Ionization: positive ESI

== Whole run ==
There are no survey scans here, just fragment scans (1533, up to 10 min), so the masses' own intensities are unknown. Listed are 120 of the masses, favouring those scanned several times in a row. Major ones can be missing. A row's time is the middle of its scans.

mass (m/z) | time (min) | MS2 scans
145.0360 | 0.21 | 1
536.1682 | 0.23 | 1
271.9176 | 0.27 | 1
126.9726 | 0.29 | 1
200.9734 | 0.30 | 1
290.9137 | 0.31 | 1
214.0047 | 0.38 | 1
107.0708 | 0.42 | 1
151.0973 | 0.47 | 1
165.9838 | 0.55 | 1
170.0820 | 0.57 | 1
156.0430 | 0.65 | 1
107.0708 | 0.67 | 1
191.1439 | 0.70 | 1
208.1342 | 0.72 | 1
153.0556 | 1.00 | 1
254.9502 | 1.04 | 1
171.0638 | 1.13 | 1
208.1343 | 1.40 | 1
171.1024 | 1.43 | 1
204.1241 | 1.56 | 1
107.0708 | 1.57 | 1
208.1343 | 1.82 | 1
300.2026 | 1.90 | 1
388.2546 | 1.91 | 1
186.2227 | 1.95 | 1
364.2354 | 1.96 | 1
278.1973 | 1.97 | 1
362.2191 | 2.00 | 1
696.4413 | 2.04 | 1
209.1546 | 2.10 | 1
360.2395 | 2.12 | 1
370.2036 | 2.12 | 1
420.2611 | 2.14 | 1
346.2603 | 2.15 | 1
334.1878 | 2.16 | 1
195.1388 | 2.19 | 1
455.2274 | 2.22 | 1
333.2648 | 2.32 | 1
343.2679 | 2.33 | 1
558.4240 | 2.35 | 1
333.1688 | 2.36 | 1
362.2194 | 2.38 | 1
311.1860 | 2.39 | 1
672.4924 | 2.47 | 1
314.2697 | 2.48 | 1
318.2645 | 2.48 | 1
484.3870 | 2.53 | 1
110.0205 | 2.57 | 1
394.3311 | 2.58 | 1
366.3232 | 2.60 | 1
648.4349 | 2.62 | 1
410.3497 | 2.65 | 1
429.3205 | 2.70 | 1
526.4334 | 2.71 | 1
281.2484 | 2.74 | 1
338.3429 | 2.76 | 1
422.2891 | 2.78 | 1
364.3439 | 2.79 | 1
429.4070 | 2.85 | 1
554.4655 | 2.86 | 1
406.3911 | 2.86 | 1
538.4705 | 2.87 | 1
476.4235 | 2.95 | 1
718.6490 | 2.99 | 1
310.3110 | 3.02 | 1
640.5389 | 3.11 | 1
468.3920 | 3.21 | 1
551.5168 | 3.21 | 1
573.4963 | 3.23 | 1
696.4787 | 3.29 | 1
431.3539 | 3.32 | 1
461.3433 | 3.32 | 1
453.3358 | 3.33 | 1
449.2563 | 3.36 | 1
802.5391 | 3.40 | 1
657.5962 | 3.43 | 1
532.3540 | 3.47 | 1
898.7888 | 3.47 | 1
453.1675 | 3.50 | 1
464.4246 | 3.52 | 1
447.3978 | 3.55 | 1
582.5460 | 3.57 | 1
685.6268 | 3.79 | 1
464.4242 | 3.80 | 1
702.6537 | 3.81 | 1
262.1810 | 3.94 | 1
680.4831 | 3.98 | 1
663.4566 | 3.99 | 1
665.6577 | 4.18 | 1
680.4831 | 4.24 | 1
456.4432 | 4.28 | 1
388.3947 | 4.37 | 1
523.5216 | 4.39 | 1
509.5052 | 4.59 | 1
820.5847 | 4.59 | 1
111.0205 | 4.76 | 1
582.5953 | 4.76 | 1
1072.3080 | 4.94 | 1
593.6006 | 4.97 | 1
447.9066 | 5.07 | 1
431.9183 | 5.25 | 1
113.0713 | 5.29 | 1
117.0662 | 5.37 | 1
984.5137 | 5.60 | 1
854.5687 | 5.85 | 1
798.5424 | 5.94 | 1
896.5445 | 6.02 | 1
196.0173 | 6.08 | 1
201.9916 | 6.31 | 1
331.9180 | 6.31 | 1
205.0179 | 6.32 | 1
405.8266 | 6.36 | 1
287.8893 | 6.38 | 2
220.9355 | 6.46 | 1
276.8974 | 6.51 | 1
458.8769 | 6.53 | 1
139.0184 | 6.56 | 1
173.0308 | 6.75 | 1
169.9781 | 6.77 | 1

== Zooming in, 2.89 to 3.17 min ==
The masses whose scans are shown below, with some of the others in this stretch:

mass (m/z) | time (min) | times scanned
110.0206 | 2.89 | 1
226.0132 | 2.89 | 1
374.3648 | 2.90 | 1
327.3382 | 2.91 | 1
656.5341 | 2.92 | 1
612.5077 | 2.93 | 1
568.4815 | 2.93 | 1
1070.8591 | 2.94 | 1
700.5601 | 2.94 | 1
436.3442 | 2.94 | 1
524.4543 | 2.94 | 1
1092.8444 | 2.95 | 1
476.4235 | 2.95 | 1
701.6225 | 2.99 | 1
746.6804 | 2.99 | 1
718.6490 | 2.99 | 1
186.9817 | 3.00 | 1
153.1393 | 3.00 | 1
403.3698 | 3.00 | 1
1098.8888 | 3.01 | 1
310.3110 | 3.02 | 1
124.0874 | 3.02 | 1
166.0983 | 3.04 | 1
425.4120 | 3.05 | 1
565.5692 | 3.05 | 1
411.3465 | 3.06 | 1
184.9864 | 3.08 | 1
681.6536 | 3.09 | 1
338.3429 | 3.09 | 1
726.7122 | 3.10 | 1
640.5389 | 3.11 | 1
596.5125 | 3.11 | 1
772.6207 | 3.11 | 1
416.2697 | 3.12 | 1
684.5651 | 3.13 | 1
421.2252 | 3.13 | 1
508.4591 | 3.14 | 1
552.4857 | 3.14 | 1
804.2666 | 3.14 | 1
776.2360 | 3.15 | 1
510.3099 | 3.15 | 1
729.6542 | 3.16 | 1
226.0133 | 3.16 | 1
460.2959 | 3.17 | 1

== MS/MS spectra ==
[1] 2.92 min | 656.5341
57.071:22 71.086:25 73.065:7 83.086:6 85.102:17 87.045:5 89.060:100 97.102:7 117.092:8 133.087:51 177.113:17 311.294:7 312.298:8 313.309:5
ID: [M+NH4]+ of C34H70O10; probably CCCCCCCCCCCCCCCCOCCOCCOCCOCCOCCOCCOCCOCCOCCO or a near isomer. Class: Organooxygen compounds.
Peaks: 117.092 = C6H13O2+; 97.102 = C7H13+; 87.045 = C4H7O2+; 85.102 = C6H13+; 83.086 = C6H11+; 73.065 = C4H9O+; 71.086 = C5H11+; 57.071 = C4H9+

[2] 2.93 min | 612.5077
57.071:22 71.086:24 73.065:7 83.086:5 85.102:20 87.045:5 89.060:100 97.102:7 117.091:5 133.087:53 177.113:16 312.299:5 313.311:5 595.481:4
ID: [M+NH4]+ of C32H66O9; a weak lead is CCCCCCCCCCCCOCCOCCOCCOCCOCCOCCOCCOCCOCCCC or something close to it. Class: Organooxygen compounds.
Peaks: 595.481 = C32H67O9+ (NH3 lost); 313.311 = C20H41O2+; 117.091 = C6H13O2+; 97.102 = C7H13+; 87.045 = C4H7O2+; 85.102 = C6H13+; 83.086 = C6H11+; 73.065 = C4H9O+; 71.086 = C5H11+; 57.071 = C4H9+

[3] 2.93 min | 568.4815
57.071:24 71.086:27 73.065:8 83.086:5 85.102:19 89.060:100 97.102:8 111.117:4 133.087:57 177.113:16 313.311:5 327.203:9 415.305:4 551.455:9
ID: [M+NH4]+ of C30H62O8; a weak lead is CCCCCCCCCCCCCCCCOCCOCCOCCOCCOCCOCCOCCO or something close to it. Class: Organooxygen compounds.
Peaks: 551.455 = C30H63O8+ (NH3 lost); 327.203 = C14H31O8+; 111.117 = C8H15+; 97.102 = C7H13+; 85.102 = C6H13+; 83.086 = C6H11+; 73.065 = C4H9O+; 71.086 = C5H11+; 57.071 = C4H9+

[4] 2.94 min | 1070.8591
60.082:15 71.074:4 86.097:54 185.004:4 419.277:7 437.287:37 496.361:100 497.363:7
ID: Fragments with one fitting formula: 86.097 C5H12N+, 60.082 C3H10N+. Possible markers: 86.097 (leucine or isoleucine immonium).

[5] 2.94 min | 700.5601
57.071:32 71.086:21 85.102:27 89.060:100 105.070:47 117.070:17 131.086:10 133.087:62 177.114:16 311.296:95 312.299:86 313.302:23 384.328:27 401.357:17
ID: Ion formula C36H78NO11+; adduct and structure open. Class: Organooxygen compounds.
Peaks: 384.328 = C26H42NO+; 311.296 = C20H39O2+; 177.114 = C8H17O4+; 133.087 = C6H13O3+; 131.086 = C10H11+; 117.070 = C9H9+; 105.070 = C8H9+; 89.060 = C4H9O2+; 85.102 = C6H13+; 71.086 = C5H11+; 57.071 = C4H9+

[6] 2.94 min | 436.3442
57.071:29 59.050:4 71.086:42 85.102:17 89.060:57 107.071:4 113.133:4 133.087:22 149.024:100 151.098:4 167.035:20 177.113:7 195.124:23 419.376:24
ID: Likely formula C26H42O4 ([M+NH4]+, ion C26H46NO4+).
Peaks: 167.035 = C8H7O4+; 151.098 = C6H15O4+; 149.024 = C8H5O3+; 107.071 = C4H11O3+; 85.102 = C6H13+; 71.086 = C5H11+; 59.050 = C3H7O+; 57.071 = C4H9+

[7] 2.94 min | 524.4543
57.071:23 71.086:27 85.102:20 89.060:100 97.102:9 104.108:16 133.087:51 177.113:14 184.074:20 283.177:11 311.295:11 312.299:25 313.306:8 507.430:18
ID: [M+NH4]+ of C28H58O7; a weak lead is CCCCCCCCCCCCCCCCOCCOCCOCCOCCOCCOCCO or something close to it. Class: Organooxygen compounds.
Peaks: 507.430 = C28H59O7+ (NH3 lost); 283.177 = C12H27O7+; 97.102 = C7H13+; 85.102 = C6H13+; 71.086 = C5H11+; 57.071 = C4H9+

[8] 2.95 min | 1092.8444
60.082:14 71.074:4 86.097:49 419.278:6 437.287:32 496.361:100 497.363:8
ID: Fragments with one fitting formula: 86.097 C5H12N+, 60.082 C3H10N+. Possible markers: 86.097 (leucine or isoleucine immonium).

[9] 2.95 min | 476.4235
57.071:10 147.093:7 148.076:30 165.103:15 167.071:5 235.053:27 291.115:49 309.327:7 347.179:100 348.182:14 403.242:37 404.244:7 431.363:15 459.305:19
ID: Fragments with one fitting formula: 165.103 C9H13N2O+, 147.093 C9H11N2+, 57.071 C4H9+.

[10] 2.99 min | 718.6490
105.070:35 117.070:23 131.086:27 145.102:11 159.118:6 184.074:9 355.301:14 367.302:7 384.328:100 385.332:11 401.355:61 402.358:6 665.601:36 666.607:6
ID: Ranked ion formulas (unconfirmed): C44H84N3O4+, score 0.21. Fragments with one fitting formula: 159.118 C12H15+, 145.102 C11H13+, 131.086 C10H11+, 117.070 C9H9+, 105.070 C8H9+.

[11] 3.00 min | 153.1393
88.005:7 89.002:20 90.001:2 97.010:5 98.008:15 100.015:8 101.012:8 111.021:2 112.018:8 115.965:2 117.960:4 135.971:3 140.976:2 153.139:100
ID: Tentative composition C9H17N2+. Another ion of the same compound would help confirm this.

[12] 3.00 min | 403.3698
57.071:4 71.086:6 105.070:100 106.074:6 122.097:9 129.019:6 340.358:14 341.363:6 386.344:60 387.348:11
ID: Likely formula C26H43NO ([M+NH4]+, ion C26H47N2O+).
Peaks: 386.344 = C26H44NO+ (NH3 lost); 122.097 = C8H12N+; 105.070 = C8H9+; 71.086 = C5H11+; 57.071 = C4H9+

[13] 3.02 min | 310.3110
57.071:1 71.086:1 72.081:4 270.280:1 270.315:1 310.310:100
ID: Ranked ion formulas (unconfirmed): C20H40NO+, score 0.71. If right, neutral C20H39NO, [M+H]+. Under C20H40NO+: fragment formulas: 270.280 C17H36NO+, 72.081 C4H10N+, 71.086 C5H11+, 57.071 C4H9+.

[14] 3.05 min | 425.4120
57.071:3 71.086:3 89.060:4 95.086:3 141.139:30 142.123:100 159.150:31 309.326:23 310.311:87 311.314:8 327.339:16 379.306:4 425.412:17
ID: Likely formula C26H52N2O2 ([M+H]+, ion C26H53N2O2+).
Peaks: 425.412 = precursor; 327.339 = C20H43N2O+ (C6H10O lost); 310.311 = C20H40NO+ (C6H13NO lost); 159.150 = C8H19N2O+; 142.123 = C8H16NO+; 141.139 = C8H17N2+
Structure candidates for C26H52N2O2 [M+H]+, most likely first: CCCCCCCCCCCCCCCCCC(=O)NCCNC(=O)CCCCC (in silico) 0.11; not listed 0.89

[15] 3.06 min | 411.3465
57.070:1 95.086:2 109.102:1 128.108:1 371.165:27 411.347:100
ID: Ion formula C23H48NaO4+; adduct and structure open. Another ion of the same compound would help confirm this.

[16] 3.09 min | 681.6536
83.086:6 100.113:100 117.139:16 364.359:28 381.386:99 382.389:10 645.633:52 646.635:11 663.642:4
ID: Likely formula C42H84N2O4 ([M+H]+, ion C42H85N2O4+). Class: Fatty Acyls.
Peaks: 663.642 = C42H83N2O3+ (H2O lost); 645.633 = C42H81N2O2+ (2 H2O lost); 381.386 = C24H49N2O+; 364.359 = C24H46NO+; 117.139 = C6H17N2+; 100.113 = C6H14N+; 83.086 = C6H11+

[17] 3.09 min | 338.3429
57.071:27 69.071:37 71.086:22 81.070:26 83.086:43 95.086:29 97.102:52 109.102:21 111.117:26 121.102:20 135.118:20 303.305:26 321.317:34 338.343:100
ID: Lipid FA 22:1 amide (C22H43NO, [M+H]+), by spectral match. Compound class: fatty acid amide.
Peaks: 338.343 = precursor; 321.317 = C22H41O+ (NH3 lost); 303.305 = C22H39+ (H2O + NH3 lost); 135.118 = C10H15+; 121.102 = C9H13+; 111.117 = C8H15+; 109.102 = C8H13+; 97.102 = C7H13+; 95.086 = C7H11+; 83.086 = C6H11+; 81.070 = C6H9+; 71.086 = C5H11+; 69.071 = C5H9+; 57.071 = C4H9+

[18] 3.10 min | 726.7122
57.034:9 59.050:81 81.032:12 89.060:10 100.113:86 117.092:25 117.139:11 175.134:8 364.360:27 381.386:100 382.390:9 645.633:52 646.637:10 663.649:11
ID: Fragments with one fitting formula: 117.139 C6H17N2+, 117.092 C6H13O2+, 100.113 C6H14N+, 89.060 C4H9O2+, 59.050 C3H7O+, 57.034 C3H5O+.

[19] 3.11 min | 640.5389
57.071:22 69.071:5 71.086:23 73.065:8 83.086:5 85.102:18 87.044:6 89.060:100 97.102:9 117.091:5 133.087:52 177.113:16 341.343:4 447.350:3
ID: [M+NH4]+ of C34H70O9; a weak lead is CCCCCCCCCCCCCCCCCCOCCOCCOCCOCCOCCOCCOCCOCCO or something close to it. Class: Organooxygen compounds.
Peaks: 341.343 = C22H45O2+; 117.091 = C6H13O2+; 97.102 = C7H13+; 87.044 = C4H7O2+; 85.102 = C6H13+; 83.086 = C6H11+; 73.065 = C4H9O+; 71.086 = C5H11+; 69.071 = C5H9+; 57.071 = C4H9+

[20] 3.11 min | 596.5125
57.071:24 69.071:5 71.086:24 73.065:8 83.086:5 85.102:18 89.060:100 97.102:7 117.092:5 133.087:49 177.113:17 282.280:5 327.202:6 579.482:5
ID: [M+NH4]+ of C32H66O8; a weak lead is CCCCCCCCCCCCCCCCCCOCCOCCOCCOCCOCCOCCOCCO or something close to it. Class: Organooxygen compounds.
Peaks: 327.202 = C14H31O8+; 282.280 = C18H36NO+; 117.092 = C6H13O2+; 97.102 = C7H13+; 85.102 = C6H13+; 83.086 = C6H11+; 73.065 = C4H9O+; 71.086 = C5H11+; 69.071 = C5H9+; 57.071 = C4H9+

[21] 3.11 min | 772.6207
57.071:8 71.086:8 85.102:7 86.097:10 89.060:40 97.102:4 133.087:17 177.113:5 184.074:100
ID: ether phosphatidylcholine; PC O-36:2; C44H86NO7P; [M+H]+.
Peaks: 184.074 = C5H15NO4P+; 86.097 = C5H12N+; 85.102 = C6H13+; 71.086 = C5H11+; 57.071 = C4H9+

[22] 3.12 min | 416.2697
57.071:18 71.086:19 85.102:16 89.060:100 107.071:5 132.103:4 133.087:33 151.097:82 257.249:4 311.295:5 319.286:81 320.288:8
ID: [M+NH4]+ of C18H38O7S; a weak lead is 2-[2-(2-dodecoxyethoxy)ethoxy]ethyl hydrogen sulfate, CCCCCCCCCCCCOCCOCCOCCOS(=O)(=O)O or something close to it. Class: Organic sulfuric acids and derivatives.
Peaks: 319.286 = C18H39O4+ (H3NO3S lost); 257.249 = C16H33O2+; 151.097 = C6H15O4+; 133.087 = C6H13O3+; 107.071 = C4H11O3+; 89.060 = C4H9O2+; 85.102 = C6H13+; 71.086 = C5H11+; 57.071 = C4H9+

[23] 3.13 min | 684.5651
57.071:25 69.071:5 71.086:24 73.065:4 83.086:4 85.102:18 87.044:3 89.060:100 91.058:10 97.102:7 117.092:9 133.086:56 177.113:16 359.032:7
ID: [M+NH4]+ of C36H74O10; a weak lead is CCCCCCCCCCCCCCCCCCOCCOCCOCCOCCOCCOCCOCCOCCOCCO or something close to it. Class: Organooxygen compounds.
Peaks: 117.092 = C6H13O2+; 97.102 = C7H13+; 85.102 = C6H13+; 73.065 = C4H9O+; 71.086 = C5H11+; 69.071 = C5H9+; 57.071 = C4H9+

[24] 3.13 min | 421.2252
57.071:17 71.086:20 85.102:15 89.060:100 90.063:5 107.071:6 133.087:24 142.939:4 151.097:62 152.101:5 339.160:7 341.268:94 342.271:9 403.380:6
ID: Appears at about the same time as scan 22, and together they fit one molecule, C18H38O7S, as [M+NH4]+ there and [M+Na]+ here. The ion is then C18H38NaO7S+.
Peaks: 341.268 = C18H38NaO4+ (SO3 lost); 151.097 = C6H15O4+; 133.087 = C6H13O3+; 107.071 = C4H11O3+; 89.060 = C4H9O2+; 85.102 = C6H13+; 71.086 = C5H11+; 57.071 = C4H9+
Structure candidates for C18H38O7S [M+Na]+, most likely first: 2-[2-(2-dodecoxyethoxy)ethoxy]ethyl hydrogen sulfate, CCCCCCCCCCCCOCCOCCOCCOS(=O)(=O)O 0.28; not listed 0.72

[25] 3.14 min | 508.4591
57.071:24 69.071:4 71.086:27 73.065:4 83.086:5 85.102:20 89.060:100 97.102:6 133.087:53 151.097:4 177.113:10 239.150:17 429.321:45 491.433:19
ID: Likely formula C28H58O6 ([M+NH4]+, ion C28H62NO6+). Class: Organooxygen compounds.
Peaks: 491.433 = C28H59O6+ (NH3 lost); 239.150 = C10H23O6+; 97.102 = C7H13+; 85.102 = C6H13+; 83.086 = C6H11+; 73.065 = C4H9O+; 71.086 = C5H11+; 69.071 = C5H9+; 57.071 = C4H9+
Structure candidates for C28H58O6 [M+NH4]+, most likely first: 2-[2-[2-[2-(2-octadecoxyethoxy)ethoxy]ethoxy]ethoxy]ethanol, CCCCCCCCCCCCCCCCCCOCCOCCOCCOCCOCCO 0.49; not listed 0.51

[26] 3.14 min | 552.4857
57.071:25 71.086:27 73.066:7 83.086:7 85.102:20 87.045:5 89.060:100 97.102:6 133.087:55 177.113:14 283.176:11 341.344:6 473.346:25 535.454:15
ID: [M+NH4]+ of C30H62O7; a weak lead is CCCCCCCCCCCCCCCCCCOCCOCCOCCOCCOCCOCCO or something close to it. Class: Organooxygen compounds.
Peaks: 283.176 = C12H27O7+; 97.102 = C7H13+; 87.045 = C4H7O2+; 85.102 = C6H13+; 83.086 = C6H11+; 73.066 = C4H9O+; 71.086 = C5H11+; 57.071 = C4H9+

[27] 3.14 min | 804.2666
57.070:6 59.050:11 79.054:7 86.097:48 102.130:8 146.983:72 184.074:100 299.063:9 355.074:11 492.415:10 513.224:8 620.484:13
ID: Fragments with one fitting formula: 86.097 C5H12N+, 79.054 C6H7+, 59.050 C3H7O+, 57.070 C4H9+.

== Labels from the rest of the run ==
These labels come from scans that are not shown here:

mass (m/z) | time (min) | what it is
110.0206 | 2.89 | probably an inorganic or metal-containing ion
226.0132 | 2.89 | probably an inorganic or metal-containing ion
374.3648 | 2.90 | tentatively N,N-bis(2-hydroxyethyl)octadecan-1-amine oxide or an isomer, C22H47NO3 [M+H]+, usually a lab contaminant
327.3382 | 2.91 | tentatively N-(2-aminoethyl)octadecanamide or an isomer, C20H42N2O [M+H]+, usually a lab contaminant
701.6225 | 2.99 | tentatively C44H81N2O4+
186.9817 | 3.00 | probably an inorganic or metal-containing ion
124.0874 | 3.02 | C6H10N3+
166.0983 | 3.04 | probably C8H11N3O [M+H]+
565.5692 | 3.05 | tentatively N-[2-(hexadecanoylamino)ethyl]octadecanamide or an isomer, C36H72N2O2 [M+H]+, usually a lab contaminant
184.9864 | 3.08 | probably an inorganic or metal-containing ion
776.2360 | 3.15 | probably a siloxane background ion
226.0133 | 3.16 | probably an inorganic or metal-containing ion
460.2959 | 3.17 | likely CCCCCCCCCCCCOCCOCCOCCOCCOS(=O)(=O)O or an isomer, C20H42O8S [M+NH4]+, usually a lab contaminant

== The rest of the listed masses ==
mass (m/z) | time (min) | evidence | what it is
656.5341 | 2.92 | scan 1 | likely CCCCCCCCCCCCCCCCOCCOCCOCCOCCOCCOCCOCCOCCOCCO or an isomer, C34H70O10 [M+NH4]+, usually a lab contaminant
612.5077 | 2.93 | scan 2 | tentatively CCCCCCCCCCCCOCCOCCOCCOCCOCCOCCOCCOCCOCCCC or an isomer, C32H66O9 [M+NH4]+, usually a lab contaminant
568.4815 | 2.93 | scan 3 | tentatively CCCCCCCCCCCCCCCCOCCOCCOCCOCCOCCOCCOCCO or an isomer, C30H62O8 [M+NH4]+, usually a lab contaminant
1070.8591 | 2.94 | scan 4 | unassigned
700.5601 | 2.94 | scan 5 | C36H78NO11+, in a PEG-type series, so probably a contaminant
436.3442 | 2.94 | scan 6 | probably C26H42O4 [M+NH4]+
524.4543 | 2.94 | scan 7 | tentatively CCCCCCCCCCCCCCCCOCCOCCOCCOCCOCCOCCO or an isomer, C28H58O7 [M+NH4]+, usually a lab contaminant
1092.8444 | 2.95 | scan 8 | unassigned
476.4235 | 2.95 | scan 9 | unassigned
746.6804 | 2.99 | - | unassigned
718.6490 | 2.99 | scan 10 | unassigned
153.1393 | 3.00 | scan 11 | tentatively C9H17N2+
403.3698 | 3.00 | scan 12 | probably C26H43NO [M+NH4]+
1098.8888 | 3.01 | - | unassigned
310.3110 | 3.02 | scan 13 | unassigned
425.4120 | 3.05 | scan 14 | probably C26H52N2O2 [M+H]+
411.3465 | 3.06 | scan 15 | probably C23H48NaO4+
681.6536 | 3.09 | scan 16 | probably C42H84N2O4 [M+H]+
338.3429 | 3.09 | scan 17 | putatively FA 22:1 amide, C22H43NO [M+H]+, usually a lab contaminant
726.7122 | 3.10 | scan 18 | unassigned
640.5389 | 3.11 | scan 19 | tentatively CCCCCCCCCCCCCCCCCCOCCOCCOCCOCCOCCOCCOCCOCCO or an isomer, C34H70O9 [M+NH4]+, usually a lab contaminant
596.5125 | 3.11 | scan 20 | tentatively CCCCCCCCCCCCCCCCCCOCCOCCOCCOCCOCCOCCOCCO or an isomer, C32H66O8 [M+NH4]+, usually a lab contaminant
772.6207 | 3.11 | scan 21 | PC O-36:2, C44H86NO7P [M+H]+
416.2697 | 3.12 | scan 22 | tentatively 2-[2-(2-dodecoxyethoxy)ethoxy]ethyl hydrogen sulfate or an isomer, C18H38O7S [M+NH4]+, usually a lab contaminant
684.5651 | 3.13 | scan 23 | tentatively CCCCCCCCCCCCCCCCCCOCCOCCOCCOCCOCCOCCOCCOCCOCCO or an isomer, C36H74O10 [M+NH4]+, usually a lab contaminant
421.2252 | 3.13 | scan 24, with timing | probably [M+Na]+ of the molecule that gives 416.2697 (C18H38O7S), usually a lab contaminant
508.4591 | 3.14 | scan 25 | probably C28H58O6 [M+NH4]+, in a PEG-type series, so probably a contaminant
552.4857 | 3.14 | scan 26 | tentatively CCCCCCCCCCCCCCCCCCOCCOCCOCCOCCOCCOCCO or an isomer, C30H62O7 [M+NH4]+, usually a lab contaminant
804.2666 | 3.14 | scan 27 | unassigned
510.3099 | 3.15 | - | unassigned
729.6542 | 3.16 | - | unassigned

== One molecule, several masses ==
- At 3.12 min, 2 masses probably come from one molecule, tentatively 2-[2-(2-dodecoxyethoxy)ethoxy]ethyl hydrogen sulfate or an isomer (C18H38O7S), usually a lab contaminant: 416.2697 [M+NH4]+ and 421.2252 [M+Na]+.